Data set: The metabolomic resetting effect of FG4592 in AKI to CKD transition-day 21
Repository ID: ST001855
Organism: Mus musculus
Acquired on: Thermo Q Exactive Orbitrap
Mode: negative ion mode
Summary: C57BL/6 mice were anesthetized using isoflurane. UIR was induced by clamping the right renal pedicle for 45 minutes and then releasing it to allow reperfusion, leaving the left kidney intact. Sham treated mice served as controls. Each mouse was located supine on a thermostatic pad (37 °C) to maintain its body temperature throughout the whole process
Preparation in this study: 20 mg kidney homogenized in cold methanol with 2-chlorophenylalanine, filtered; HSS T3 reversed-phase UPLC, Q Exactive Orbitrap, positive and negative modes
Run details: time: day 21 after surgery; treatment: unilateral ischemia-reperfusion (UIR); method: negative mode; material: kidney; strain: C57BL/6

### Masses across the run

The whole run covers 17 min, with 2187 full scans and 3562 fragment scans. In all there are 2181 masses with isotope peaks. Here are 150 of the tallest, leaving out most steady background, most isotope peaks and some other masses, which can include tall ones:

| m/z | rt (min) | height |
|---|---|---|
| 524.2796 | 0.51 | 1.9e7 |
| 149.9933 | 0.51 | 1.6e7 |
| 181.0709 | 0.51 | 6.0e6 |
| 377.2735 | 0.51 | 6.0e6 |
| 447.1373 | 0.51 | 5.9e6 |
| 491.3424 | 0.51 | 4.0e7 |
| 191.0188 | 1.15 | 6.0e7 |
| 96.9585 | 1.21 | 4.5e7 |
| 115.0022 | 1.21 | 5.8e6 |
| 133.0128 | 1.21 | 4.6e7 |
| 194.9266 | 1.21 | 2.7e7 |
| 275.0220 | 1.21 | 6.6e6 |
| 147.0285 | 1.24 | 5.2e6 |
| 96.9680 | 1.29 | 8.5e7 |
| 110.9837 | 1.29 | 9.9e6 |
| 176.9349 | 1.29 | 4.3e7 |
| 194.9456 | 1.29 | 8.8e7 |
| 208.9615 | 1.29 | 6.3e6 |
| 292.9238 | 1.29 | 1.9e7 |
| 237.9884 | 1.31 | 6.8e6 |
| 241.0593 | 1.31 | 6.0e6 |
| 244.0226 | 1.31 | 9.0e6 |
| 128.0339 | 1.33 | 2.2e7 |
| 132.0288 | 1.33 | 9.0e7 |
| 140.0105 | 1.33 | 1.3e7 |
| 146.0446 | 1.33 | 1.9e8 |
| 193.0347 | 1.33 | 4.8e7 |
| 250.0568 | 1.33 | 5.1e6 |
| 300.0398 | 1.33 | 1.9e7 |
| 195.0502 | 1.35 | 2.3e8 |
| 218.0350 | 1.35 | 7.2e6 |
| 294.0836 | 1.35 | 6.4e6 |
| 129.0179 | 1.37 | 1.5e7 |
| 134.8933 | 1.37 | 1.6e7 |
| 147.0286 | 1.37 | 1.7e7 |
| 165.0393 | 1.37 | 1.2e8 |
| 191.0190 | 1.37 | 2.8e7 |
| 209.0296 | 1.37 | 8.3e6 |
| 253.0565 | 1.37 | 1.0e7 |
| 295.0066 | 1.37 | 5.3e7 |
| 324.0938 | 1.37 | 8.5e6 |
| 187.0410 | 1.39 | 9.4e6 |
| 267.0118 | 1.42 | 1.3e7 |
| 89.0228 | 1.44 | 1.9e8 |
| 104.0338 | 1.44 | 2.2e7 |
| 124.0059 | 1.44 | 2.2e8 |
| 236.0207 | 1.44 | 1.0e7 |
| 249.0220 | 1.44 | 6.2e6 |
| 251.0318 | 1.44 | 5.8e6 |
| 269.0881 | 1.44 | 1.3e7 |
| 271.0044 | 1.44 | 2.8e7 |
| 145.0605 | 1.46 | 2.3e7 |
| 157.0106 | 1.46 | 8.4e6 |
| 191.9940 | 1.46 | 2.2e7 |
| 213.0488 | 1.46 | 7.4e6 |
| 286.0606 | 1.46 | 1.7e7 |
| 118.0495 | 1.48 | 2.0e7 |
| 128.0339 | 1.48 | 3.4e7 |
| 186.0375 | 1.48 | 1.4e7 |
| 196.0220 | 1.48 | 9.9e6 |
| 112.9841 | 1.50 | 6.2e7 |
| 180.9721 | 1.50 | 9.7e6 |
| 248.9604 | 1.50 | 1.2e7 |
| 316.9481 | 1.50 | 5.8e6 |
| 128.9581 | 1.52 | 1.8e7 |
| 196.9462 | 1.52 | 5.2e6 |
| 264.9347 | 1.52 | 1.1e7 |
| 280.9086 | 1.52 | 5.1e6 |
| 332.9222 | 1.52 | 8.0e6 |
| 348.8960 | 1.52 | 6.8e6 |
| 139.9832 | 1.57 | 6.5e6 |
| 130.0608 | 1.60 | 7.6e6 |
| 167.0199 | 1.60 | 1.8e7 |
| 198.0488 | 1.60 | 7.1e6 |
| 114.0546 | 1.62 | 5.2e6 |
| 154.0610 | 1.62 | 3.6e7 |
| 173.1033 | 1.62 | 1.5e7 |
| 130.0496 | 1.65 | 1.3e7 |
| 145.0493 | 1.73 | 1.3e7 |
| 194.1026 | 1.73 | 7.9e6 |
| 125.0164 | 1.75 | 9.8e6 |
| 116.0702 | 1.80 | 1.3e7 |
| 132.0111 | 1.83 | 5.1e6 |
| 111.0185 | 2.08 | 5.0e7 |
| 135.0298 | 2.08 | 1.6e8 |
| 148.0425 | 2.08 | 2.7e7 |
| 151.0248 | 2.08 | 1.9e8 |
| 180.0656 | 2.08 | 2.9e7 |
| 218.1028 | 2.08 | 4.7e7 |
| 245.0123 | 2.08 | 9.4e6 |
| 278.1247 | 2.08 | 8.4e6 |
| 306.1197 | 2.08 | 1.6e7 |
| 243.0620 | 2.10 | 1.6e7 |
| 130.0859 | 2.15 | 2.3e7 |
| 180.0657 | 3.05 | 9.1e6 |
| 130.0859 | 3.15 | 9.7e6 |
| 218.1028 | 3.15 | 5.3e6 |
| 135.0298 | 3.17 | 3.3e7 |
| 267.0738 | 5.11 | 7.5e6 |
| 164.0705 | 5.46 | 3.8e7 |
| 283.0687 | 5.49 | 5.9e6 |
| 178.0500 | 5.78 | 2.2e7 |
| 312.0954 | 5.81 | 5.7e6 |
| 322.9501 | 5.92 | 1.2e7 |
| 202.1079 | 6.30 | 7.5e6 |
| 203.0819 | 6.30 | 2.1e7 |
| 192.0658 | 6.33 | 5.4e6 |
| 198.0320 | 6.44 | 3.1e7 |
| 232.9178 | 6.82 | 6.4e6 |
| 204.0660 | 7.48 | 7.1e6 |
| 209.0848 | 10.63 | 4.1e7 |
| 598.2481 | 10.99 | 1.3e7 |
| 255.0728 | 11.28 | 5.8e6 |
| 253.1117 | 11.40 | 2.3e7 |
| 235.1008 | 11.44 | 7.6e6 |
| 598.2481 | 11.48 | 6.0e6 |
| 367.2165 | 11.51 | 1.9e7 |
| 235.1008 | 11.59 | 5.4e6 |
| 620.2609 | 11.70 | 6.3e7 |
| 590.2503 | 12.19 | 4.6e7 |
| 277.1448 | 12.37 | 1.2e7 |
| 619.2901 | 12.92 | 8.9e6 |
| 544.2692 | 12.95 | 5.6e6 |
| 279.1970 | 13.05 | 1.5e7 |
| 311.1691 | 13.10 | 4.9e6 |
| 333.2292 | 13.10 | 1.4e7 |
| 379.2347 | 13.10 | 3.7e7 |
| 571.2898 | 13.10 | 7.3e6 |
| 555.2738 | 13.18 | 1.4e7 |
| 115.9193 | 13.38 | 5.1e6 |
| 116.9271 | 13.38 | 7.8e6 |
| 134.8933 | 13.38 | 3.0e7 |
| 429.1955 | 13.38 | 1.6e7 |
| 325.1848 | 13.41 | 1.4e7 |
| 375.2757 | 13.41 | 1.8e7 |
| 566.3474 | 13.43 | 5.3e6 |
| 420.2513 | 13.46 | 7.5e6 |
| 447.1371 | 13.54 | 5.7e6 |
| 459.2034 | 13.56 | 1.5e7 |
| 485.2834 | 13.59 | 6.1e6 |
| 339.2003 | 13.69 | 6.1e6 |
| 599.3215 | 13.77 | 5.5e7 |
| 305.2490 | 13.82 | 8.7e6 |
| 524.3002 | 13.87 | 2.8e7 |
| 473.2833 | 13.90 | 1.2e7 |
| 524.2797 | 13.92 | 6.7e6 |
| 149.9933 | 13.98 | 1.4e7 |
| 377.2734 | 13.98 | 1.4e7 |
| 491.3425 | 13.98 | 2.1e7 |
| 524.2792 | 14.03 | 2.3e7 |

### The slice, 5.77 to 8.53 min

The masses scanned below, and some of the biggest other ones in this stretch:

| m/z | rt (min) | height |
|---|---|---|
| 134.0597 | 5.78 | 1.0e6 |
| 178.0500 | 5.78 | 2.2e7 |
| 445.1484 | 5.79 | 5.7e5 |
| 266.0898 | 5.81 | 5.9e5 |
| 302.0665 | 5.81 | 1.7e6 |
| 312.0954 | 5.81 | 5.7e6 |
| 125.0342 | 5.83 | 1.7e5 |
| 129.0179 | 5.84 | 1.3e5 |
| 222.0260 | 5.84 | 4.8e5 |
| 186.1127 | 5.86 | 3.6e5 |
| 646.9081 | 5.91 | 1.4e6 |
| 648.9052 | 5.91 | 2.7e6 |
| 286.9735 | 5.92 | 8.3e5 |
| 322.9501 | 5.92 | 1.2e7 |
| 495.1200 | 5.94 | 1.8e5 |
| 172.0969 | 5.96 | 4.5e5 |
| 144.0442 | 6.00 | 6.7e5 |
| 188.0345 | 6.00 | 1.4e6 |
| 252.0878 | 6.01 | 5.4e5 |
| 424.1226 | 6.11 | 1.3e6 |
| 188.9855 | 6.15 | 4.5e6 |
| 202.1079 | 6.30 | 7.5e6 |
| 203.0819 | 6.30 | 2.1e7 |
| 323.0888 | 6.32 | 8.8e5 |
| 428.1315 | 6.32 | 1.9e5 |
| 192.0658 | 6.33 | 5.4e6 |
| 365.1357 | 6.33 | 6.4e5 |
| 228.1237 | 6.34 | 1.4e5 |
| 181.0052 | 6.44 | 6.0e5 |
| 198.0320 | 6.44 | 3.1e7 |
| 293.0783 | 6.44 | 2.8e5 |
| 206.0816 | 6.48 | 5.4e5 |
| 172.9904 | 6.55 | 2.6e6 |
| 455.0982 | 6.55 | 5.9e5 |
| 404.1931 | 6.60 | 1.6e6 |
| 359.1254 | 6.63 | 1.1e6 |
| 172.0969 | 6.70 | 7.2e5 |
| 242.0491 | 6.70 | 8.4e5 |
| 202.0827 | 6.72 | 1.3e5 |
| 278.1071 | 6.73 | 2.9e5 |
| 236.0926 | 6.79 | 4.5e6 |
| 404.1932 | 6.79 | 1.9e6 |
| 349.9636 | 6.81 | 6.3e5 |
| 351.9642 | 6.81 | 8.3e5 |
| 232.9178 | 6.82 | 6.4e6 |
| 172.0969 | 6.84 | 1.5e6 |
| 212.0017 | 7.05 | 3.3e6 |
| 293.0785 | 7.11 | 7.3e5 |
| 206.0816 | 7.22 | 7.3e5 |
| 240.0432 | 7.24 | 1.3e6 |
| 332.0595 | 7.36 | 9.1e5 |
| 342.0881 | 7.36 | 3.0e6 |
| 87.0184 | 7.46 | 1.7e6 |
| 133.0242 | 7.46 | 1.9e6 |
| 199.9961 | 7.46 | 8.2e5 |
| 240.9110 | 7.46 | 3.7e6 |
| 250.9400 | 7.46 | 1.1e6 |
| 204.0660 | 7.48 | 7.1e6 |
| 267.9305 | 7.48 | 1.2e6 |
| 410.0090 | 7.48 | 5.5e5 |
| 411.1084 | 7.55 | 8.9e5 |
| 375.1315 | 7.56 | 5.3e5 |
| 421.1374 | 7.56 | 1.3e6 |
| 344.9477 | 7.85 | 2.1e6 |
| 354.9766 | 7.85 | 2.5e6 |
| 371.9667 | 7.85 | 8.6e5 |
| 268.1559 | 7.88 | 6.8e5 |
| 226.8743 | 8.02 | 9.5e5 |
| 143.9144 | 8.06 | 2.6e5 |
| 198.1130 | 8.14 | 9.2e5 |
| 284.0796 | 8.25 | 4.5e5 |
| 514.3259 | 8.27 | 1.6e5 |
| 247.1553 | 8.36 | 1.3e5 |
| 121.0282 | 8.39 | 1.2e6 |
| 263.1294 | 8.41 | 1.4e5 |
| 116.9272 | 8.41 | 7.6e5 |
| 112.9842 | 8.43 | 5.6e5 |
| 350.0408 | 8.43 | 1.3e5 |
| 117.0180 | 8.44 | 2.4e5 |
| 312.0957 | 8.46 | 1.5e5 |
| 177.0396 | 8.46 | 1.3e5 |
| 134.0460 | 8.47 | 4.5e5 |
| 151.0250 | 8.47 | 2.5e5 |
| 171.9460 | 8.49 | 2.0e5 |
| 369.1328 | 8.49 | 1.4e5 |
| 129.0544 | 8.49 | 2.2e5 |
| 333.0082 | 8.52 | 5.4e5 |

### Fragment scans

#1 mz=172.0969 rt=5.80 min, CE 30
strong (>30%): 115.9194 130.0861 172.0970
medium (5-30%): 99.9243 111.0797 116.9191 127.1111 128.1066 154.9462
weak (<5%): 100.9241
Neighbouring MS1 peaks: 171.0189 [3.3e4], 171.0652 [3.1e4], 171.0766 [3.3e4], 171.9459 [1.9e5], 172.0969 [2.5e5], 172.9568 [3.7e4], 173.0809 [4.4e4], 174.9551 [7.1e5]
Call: Ion C8H14NO3-, likely [M-H]- of C8H15NO3; structure open.

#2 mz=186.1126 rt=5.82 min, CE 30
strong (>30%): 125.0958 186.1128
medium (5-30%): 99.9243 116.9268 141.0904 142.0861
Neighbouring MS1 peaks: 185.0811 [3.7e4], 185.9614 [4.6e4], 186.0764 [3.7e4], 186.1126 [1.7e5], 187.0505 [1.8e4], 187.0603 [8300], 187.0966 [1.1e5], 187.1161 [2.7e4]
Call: Tentatively 9-amino-9-oxononanoic acid, NC(=O)CCCCCCCC(=O)O (C9H17NO3, [M-H]-).
Annotated peaks: 186.1128 precursor; 142.0861 C7H12NO2- (loss of C2H4O); 141.0904 C8H13O2- (loss of CH3NO); 125.0958 C8H13O- (loss of CH3NO2)
Candidates for C9H17NO3 [M-H]-, with the chance of each: 0.57 9-amino-9-oxononanoic acid, NC(=O)CCCCCCCC(=O)O; 0.04 8-amino-2-methyl-8-oxooctanoic acid, CC(CCCCCC(N)=O)C(=O)O; 0.39 something else

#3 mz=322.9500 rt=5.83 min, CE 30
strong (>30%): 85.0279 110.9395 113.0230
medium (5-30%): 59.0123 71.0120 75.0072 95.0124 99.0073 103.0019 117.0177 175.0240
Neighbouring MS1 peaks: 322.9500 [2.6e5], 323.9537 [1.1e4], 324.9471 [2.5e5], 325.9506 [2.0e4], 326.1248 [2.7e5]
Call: Tentatively Urochloralic acid, O=C(O)C1OC(OCC(Cl)(Cl)Cl)C(O)C(O)C1O or a related isomer (C8H11Cl3O7, [M-H]-). Class: Organooxygen compounds.
Annotated peaks: 175.0240 C6H7O6- (loss of C2H3Cl3O); 117.0177 C4H5O4-; 113.0230 C5H5O3-; 110.9395 C2HCl2O-; 103.0019 C3H3O4-; 99.0073 C4H3O3-; 95.0124 C5H3O2-; 85.0279 C4H5O2-; 75.0072 C2H3O3-; 71.0120 C3H3O2-; 59.0123 C2H3O2-
Candidates for C8H11Cl3O7 [M-H]-, with the chance of each: 0.33 Urochloralic acid, O=C(O)C1OC(OCC(Cl)(Cl)Cl)C(O)C(O)C1O; 0.12 O=C(O)C1OC(OC(Cl)(Cl)CCl)C(O)C(O)C1O; 0.05 O=C(O)C1OC(OC(Cl)C(Cl)Cl)C(O)C(O)C1O (in silico); 0.50 something else

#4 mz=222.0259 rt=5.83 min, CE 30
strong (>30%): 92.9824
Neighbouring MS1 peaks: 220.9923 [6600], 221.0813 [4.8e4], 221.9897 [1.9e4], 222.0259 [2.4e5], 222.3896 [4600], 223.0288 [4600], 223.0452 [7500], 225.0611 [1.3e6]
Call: Ion C7H12NO3S2-, likely [M-H]- of C7H13NO3S2; structure open. Class: Carboxylic acids and derivatives. This scan alone may not settle the call.
Annotated peaks: 92.9824 C2H5S2- (loss of C5H7NO3)
Candidates for C7H13NO3S2 [M-H]-, with the chance of each: 0.42 2-acetamido-3-(methylsulfanylmethylsulfanyl)propanoic acid, CSCSCC(NC(C)=O)C(=O)O; 0.58 something else

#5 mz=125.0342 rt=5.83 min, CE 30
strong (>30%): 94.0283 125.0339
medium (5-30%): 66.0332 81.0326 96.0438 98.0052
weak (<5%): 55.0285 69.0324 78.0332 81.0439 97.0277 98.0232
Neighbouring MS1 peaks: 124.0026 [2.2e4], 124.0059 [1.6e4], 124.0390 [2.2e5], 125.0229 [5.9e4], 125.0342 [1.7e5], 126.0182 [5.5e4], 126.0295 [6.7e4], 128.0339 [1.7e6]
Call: Ion C5H5N2O2-, likely [M-H]- of C5H6N2O2; structure open.

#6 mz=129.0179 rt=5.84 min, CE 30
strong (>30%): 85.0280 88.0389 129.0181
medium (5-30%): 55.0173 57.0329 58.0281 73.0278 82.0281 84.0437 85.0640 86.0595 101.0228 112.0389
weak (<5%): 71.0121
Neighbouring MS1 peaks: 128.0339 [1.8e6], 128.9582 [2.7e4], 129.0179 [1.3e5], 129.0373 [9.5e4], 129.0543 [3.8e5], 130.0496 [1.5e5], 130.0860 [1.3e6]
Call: The ion is C5H5O4-. The spectrum may be mixed.

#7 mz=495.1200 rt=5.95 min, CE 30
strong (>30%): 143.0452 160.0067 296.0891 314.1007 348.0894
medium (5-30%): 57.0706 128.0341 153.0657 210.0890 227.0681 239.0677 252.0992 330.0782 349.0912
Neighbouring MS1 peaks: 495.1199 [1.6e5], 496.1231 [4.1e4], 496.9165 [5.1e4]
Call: Fragments with one fitting formula: 57.0706 C4H9-. Candidate ion formulas, none certain: C21H23N2O12-, score 0.16.

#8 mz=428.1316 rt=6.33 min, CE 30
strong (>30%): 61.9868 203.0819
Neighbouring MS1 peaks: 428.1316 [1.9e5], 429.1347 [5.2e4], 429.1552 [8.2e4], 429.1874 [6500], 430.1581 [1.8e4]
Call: Candidate ion formulas, none certain: C17H22N3O10-, score 0.09.

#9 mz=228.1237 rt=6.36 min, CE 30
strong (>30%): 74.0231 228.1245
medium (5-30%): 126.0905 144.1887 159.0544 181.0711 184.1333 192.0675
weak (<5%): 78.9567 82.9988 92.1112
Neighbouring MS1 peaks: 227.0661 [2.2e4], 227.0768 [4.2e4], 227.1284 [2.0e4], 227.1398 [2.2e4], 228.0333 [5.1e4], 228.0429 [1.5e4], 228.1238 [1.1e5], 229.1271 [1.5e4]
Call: Candidate ion formulas, none certain: C11H18NO4-, score 0.83. Top candidate: [M-H]- of C11H19NO4. If C11H18NO4-: peaks explained: 184.1333 C10H18NO2-, 126.0905 C7H12NO-, 74.0231 C2H4NO2-.

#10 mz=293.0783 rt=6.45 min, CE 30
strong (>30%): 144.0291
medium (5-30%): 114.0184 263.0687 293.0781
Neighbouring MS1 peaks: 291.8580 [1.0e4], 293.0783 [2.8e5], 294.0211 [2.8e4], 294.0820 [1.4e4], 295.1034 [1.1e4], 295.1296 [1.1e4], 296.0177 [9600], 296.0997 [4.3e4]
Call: Fragments with one fitting formula: 114.0184 C4H4NO3-. Candidate ion formulas, none certain: C10H17N2O6S-, score 0.36.

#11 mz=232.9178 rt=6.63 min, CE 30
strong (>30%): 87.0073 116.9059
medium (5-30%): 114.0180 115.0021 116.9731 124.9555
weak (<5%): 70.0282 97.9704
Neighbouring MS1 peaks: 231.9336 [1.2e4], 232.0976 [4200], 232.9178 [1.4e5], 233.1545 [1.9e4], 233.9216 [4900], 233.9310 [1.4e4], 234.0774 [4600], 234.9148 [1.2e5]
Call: Candidate ion formulas, none certain: C4H4Cl2O5P-, score 0.31.

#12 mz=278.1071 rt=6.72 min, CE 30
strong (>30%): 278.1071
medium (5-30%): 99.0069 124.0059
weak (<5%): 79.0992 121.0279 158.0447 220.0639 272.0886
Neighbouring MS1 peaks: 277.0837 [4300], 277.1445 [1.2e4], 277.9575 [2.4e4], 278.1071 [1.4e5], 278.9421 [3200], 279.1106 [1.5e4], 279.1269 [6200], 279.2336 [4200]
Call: Candidate ion formulas, none certain: C11H20NO5S-, score 0.51. Top candidate: [M-H]- of C11H21NO5S. If C11H20NO5S-: fragment formulas: 220.0639 C8H14NO4S-, 158.0447 C6H8NO4-, 124.0059 C2H6NO3S-, 121.0279 C7H5O2-, 99.0069 C4H3O3-.

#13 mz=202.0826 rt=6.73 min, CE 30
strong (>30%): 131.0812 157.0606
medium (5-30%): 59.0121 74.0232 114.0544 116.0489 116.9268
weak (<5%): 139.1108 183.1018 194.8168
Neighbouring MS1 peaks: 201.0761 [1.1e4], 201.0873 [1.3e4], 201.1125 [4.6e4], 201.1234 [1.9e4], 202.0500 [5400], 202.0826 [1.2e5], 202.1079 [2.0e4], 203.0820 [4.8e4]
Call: Best ion formula, uncertain: C7H12N3O4-. Class: Carboxylic acids and derivatives.
Annotated peaks: 157.0606 C6H9N2O3- (loss of CH3NO); 131.0812 C5H11N2O2- (loss of C2HNO2); 114.0544 C5H8NO2- (loss of C2H4N2O2); 74.0232 C2H4NO2- (loss of C5H8N2O2)

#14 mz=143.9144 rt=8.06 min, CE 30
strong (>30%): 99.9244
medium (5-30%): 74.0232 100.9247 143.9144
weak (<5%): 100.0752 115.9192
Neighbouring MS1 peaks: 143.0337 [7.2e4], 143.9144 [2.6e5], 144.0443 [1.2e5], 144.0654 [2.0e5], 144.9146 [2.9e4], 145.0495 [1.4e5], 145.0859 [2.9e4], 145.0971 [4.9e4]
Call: Precursor loses CO2 to 99.9244. The spectrum may be mixed.

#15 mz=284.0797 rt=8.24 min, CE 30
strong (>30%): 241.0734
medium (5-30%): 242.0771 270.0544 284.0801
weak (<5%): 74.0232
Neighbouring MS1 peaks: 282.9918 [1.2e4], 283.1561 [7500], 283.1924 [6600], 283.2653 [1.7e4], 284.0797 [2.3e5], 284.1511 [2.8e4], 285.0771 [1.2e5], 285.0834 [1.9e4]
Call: Precursor loses HNCO to 241.0734. Candidate ion formulas, none certain: C9H18NO7S-, score 0.31.

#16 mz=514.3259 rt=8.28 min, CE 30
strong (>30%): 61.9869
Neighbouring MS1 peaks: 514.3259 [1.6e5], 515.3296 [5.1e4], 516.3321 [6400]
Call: Candidate ion formulas, none certain: C29H44N3O5-, score 0.18.

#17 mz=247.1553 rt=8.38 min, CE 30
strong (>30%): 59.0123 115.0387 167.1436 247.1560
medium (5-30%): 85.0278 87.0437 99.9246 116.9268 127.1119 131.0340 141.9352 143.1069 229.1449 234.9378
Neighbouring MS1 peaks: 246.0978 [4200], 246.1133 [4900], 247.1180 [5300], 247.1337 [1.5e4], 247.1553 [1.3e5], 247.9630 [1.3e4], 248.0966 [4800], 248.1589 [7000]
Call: Precursor loses H2O to 229.1449. Candidate ion formulas, none certain: C12H23O5-, score 0.85. Top candidate: [M-H]- of C12H24O5. If C12H23O5-: assigned ions: 229.1449 C12H21O4-, 167.1436 C11H19O-, 143.1069 C8H15O2-, 131.0340 C5H7O4-, 127.1119 C8H15O-, 115.0387 C5H7O3-, 87.0437 C4H7O2-, 85.0278 C4H5O2-, 59.0123 C2H3O2-.

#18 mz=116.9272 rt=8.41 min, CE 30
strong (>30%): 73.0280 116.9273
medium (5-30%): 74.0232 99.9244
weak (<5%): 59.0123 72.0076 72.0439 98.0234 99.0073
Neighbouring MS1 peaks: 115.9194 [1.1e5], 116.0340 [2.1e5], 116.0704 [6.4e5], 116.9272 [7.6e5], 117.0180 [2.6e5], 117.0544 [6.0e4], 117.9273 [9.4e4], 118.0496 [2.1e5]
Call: Unknown.

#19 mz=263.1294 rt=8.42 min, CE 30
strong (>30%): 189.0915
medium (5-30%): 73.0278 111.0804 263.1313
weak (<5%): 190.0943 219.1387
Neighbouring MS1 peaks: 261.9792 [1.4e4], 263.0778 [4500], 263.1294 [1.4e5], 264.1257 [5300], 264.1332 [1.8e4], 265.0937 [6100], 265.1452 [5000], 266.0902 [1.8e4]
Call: The ion is C15H19O4-. This scan alone may not settle the call.
Annotated peaks: 219.1387 C14H19O2- (loss of CO2); 189.0915 C12H13O2- (loss of C3H6O2); 111.0804 C7H11O- (loss of C8H8O3); 73.0278 C3H5O2- (loss of C12H14O2)

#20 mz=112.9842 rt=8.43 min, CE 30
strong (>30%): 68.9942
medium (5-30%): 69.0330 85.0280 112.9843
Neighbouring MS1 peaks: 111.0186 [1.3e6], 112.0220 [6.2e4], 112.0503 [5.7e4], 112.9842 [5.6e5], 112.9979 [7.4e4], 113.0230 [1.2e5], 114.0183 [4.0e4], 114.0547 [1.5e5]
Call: Likely Trifluoroacetic acid, O=C(O)C(F)(F)F (C2HF3O2, [M-H]-). Class: Carboxylic acids and derivatives.
Annotated peaks: 112.9843 precursor; 68.9942 CF3- (loss of CO2)
Candidates for C2HF3O2 [M-H]-, with the chance of each: 0.81 Trifluoroacetic acid, O=C(O)C(F)(F)F; 0.19 something else

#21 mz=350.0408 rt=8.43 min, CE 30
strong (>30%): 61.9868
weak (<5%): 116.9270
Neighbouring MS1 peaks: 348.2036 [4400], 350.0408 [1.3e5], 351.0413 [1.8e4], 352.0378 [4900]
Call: Reads as inorganic or metal-containing ion.

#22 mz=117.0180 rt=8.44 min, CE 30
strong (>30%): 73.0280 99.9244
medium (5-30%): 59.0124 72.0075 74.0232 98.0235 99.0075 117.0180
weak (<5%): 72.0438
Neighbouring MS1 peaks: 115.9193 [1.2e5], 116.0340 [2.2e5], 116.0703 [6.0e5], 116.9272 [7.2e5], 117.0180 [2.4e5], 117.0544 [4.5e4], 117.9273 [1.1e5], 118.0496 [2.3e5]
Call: Precursor loses CO2 to 73.0280. Fragments with one fitting formula: 73.0280 C3H5O2-, 72.0075 C2H2NO2-, 59.0124 C2H3O2-. The spectrum may be mixed.

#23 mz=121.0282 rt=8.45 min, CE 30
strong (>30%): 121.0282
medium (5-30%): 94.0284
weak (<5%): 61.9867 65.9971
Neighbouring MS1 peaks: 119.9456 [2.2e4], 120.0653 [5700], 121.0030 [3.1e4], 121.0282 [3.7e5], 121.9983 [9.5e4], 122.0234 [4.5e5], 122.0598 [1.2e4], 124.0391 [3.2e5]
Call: Best ion formula, uncertain: C7H5O2-.

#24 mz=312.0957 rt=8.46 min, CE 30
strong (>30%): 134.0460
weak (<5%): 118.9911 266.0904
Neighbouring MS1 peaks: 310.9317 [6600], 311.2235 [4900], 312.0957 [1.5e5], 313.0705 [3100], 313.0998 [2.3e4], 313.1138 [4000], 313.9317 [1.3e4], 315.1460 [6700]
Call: Best ion formula, uncertain: C11H14N5O6-.

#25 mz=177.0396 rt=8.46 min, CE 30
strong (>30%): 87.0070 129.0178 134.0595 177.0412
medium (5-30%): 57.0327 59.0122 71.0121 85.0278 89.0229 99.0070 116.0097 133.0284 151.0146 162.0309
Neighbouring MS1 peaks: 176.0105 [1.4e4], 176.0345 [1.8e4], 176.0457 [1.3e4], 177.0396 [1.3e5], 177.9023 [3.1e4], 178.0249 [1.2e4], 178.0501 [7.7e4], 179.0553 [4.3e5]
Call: Fragments with one fitting formula: 89.0229 C3H5O3-, 87.0070 C3H3O3-, 71.0121 C3H3O2-, 59.0122 C2H3O2-, 57.0327 C3H5O-. Possible markers: 89.0229 (lactate).

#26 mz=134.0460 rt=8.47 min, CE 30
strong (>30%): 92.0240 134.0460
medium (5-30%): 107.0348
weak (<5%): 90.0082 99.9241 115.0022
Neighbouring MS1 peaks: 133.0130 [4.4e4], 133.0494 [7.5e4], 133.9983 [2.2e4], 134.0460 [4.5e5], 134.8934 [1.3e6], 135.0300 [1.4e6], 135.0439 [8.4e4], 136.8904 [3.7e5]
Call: Best ion formula, uncertain: C5H4N5-. This scan alone may not settle the call.
Annotated peaks: 134.0460 precursor; 107.0348 C4H3N4- (loss of HCN); 92.0240 C4H2N3- (loss of CH2N2); 90.0082 C4N3- (loss of CH4N2)

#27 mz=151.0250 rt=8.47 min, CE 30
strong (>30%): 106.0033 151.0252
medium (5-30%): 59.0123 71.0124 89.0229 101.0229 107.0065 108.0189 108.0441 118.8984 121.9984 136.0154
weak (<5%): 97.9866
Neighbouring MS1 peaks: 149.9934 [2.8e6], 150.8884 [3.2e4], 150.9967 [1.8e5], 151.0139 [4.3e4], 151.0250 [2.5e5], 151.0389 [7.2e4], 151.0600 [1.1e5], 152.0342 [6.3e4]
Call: Precursor loses CH3NO to 106.0033. Candidate ion formulas, none certain: C5H3N4O2-, score 0.70. If C5H3N4O2-: assigned ions: 121.9984 C4N3O2-, 108.0189 C4H2N3O-, 106.0033 C4N3O-. The spectrum may be mixed.

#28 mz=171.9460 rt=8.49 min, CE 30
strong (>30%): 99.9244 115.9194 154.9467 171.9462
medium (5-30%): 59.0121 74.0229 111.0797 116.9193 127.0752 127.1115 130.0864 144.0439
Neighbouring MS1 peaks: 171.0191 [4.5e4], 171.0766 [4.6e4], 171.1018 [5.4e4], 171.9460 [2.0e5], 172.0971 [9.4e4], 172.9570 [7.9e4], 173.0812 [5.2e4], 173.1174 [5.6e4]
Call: No confident match or formula.

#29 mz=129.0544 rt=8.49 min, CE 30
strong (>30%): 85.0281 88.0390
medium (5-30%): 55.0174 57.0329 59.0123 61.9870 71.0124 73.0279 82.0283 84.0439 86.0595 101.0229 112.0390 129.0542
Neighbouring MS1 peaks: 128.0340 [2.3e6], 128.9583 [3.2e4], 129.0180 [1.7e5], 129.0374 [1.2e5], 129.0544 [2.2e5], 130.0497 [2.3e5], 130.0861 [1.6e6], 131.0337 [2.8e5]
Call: Fragments with one fitting formula: 88.0390 C3H6NO2-, 73.0279 C3H5O2-, 71.0124 C3H3O2-, 59.0123 C2H3O2-, 57.0329 C3H5O-, 55.0174 C3H3O-. The spectrum may be mixed.

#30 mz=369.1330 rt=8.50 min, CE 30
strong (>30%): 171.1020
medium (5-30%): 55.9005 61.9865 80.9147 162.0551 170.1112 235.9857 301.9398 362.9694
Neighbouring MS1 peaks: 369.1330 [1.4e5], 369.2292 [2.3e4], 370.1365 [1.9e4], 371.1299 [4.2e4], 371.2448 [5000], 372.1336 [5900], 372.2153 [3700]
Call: Not annotated.

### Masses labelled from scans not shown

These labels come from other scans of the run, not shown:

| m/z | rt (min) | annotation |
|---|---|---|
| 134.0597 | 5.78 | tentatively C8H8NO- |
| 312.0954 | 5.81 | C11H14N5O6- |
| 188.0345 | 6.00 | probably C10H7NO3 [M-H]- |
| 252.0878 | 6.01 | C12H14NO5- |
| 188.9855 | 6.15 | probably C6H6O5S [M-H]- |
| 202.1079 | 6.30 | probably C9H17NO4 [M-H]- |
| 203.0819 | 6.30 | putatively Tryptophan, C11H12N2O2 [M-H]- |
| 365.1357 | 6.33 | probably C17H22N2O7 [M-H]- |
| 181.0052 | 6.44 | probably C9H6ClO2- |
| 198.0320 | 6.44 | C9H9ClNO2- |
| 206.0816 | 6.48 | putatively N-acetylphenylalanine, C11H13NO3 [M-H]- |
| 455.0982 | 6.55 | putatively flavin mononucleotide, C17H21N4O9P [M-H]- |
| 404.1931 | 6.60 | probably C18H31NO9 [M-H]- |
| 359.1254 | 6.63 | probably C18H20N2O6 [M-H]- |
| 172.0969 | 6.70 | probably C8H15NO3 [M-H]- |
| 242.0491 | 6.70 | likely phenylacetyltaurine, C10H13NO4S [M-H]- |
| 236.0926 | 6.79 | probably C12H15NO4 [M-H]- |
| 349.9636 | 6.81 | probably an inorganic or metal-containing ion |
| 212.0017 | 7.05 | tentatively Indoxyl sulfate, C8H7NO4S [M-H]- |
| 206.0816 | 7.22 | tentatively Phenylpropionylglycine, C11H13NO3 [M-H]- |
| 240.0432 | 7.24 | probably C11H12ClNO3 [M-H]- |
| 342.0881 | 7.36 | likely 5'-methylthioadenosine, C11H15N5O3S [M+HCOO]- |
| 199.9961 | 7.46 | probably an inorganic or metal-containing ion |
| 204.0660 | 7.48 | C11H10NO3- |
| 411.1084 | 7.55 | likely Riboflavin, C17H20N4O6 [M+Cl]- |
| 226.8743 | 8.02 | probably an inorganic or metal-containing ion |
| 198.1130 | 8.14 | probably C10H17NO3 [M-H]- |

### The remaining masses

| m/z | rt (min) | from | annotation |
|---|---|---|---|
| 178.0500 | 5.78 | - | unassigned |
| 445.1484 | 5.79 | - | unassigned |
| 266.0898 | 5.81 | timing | probably [M-H]- of the molecule that gives 312.0954 (C10H13N5O4) |
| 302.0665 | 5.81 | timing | probably [M+Cl]- of the molecule that gives 312.0954 (C10H13N5O4) |
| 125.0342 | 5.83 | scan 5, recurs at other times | probably C5H6N2O2 [M-H]- (perhaps background, or a peak's tail) |
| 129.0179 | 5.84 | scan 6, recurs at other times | probably C5H5O4- (the spectrum may be mixed) (perhaps background, or a peak's tail) |
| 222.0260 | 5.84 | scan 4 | probably C7H13NO3S2 [M-H]- |
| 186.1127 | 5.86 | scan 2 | tentatively 9-amino-9-oxononanoic acid, C9H17NO3 [M-H]- |
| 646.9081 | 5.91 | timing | probably [2M-H]- of the molecule that gives 322.9501 (tentatively Urochloralic acid or an isomer) |
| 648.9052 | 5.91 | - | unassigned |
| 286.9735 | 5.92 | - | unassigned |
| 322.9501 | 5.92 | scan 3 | tentatively Urochloralic acid or an isomer, C8H11Cl3O7 [M-H]- |
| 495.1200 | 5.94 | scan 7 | unassigned |
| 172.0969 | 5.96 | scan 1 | probably C8H15NO3 [M-H]- |
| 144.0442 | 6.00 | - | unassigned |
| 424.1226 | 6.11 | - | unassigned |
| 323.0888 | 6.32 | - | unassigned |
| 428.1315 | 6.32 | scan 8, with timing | probably [M+NO3]- of the molecule that gives 365.1357 (C17H22N2O7) |
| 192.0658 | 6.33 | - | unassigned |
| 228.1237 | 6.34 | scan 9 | unassigned |
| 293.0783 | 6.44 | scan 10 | unassigned |
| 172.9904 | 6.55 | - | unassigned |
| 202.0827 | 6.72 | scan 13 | tentatively C7H12N3O4- |
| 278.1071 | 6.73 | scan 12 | unassigned |
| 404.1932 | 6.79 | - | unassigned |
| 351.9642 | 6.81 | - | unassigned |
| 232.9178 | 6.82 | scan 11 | unassigned |
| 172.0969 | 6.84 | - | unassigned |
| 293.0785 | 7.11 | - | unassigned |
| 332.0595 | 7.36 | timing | probably [M+Cl]- of the molecule that gives 342.0881 (likely 5'-methylthioadenosine) |
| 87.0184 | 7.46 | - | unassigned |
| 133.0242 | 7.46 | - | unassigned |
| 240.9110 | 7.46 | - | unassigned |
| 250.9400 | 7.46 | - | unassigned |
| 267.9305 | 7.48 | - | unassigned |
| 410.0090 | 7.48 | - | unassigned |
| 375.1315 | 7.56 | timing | probably [M-H]- of the molecule that gives 411.1084 (likely Riboflavin) |
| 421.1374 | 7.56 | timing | probably [M+HCOO]- of the molecule that gives 411.1084 (likely Riboflavin) |
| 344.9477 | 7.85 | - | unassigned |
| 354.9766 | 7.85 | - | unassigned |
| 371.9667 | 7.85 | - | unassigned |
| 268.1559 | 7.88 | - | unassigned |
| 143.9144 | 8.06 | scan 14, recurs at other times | unassigned (perhaps background, or a peak's tail) |
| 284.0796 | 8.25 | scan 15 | unassigned |
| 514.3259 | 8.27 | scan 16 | unassigned |
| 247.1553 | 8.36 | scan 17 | unassigned |
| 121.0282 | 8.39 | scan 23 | tentatively C7H5O2- |
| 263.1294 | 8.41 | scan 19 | probably C15H19O4- |
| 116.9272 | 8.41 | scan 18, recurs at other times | unassigned (perhaps background, or a peak's tail) |
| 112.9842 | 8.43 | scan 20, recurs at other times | likely Trifluoroacetic acid, C2HF3O2 [M-H]-, usually a lab contaminant (perhaps background, or a peak's tail) |
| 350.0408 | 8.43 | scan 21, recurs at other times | probably an inorganic or metal-containing ion (perhaps background, or a peak's tail) |
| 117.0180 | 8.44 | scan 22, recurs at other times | unassigned (perhaps background, or a peak's tail) |
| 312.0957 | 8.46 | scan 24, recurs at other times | tentatively C11H14N5O6- (perhaps background, or a peak's tail) |
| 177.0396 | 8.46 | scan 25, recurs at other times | unassigned (perhaps background, or a peak's tail) |
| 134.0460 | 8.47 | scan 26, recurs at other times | tentatively C5H4N5- (perhaps background, or a peak's tail) |
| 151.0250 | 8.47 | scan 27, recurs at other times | unassigned (perhaps background, or a peak's tail) |
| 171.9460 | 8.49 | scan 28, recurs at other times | unassigned (perhaps background, or a peak's tail) |
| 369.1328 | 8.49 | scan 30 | unassigned |
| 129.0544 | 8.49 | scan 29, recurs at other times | unassigned (perhaps background, or a peak's tail) |
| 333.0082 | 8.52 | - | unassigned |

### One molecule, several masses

- At 5.81 min, 3 masses probably come from one molecule, C10H13N5O4: 312.0954 [M+HCOO]-, 266.0898 [M-H]- and 302.0665 [M+Cl]-.
- At 5.92 min, 2 masses probably come from one molecule, tentatively Urochloralic acid or an isomer (C8H11Cl3O7): 322.9501 [M-H]- and 646.9081 [2M-H]-.
- At 6.33 min, 2 masses probably come from one molecule, C17H22N2O7: 365.1357 [M-H]- and 428.1315 [M+NO3]-.
- At 7.36 min, 2 masses probably come from one molecule, likely 5'-methylthioadenosine (C11H15N5O3S): 342.0881 [M+HCOO]- and 332.0595 [M+Cl]-.
- At 7.55 min, 3 masses probably come from one molecule, likely Riboflavin (C17H20N4O6): 411.1084 [M+Cl]-, 375.1315 [M-H]- and 421.1374 [M+HCOO]-.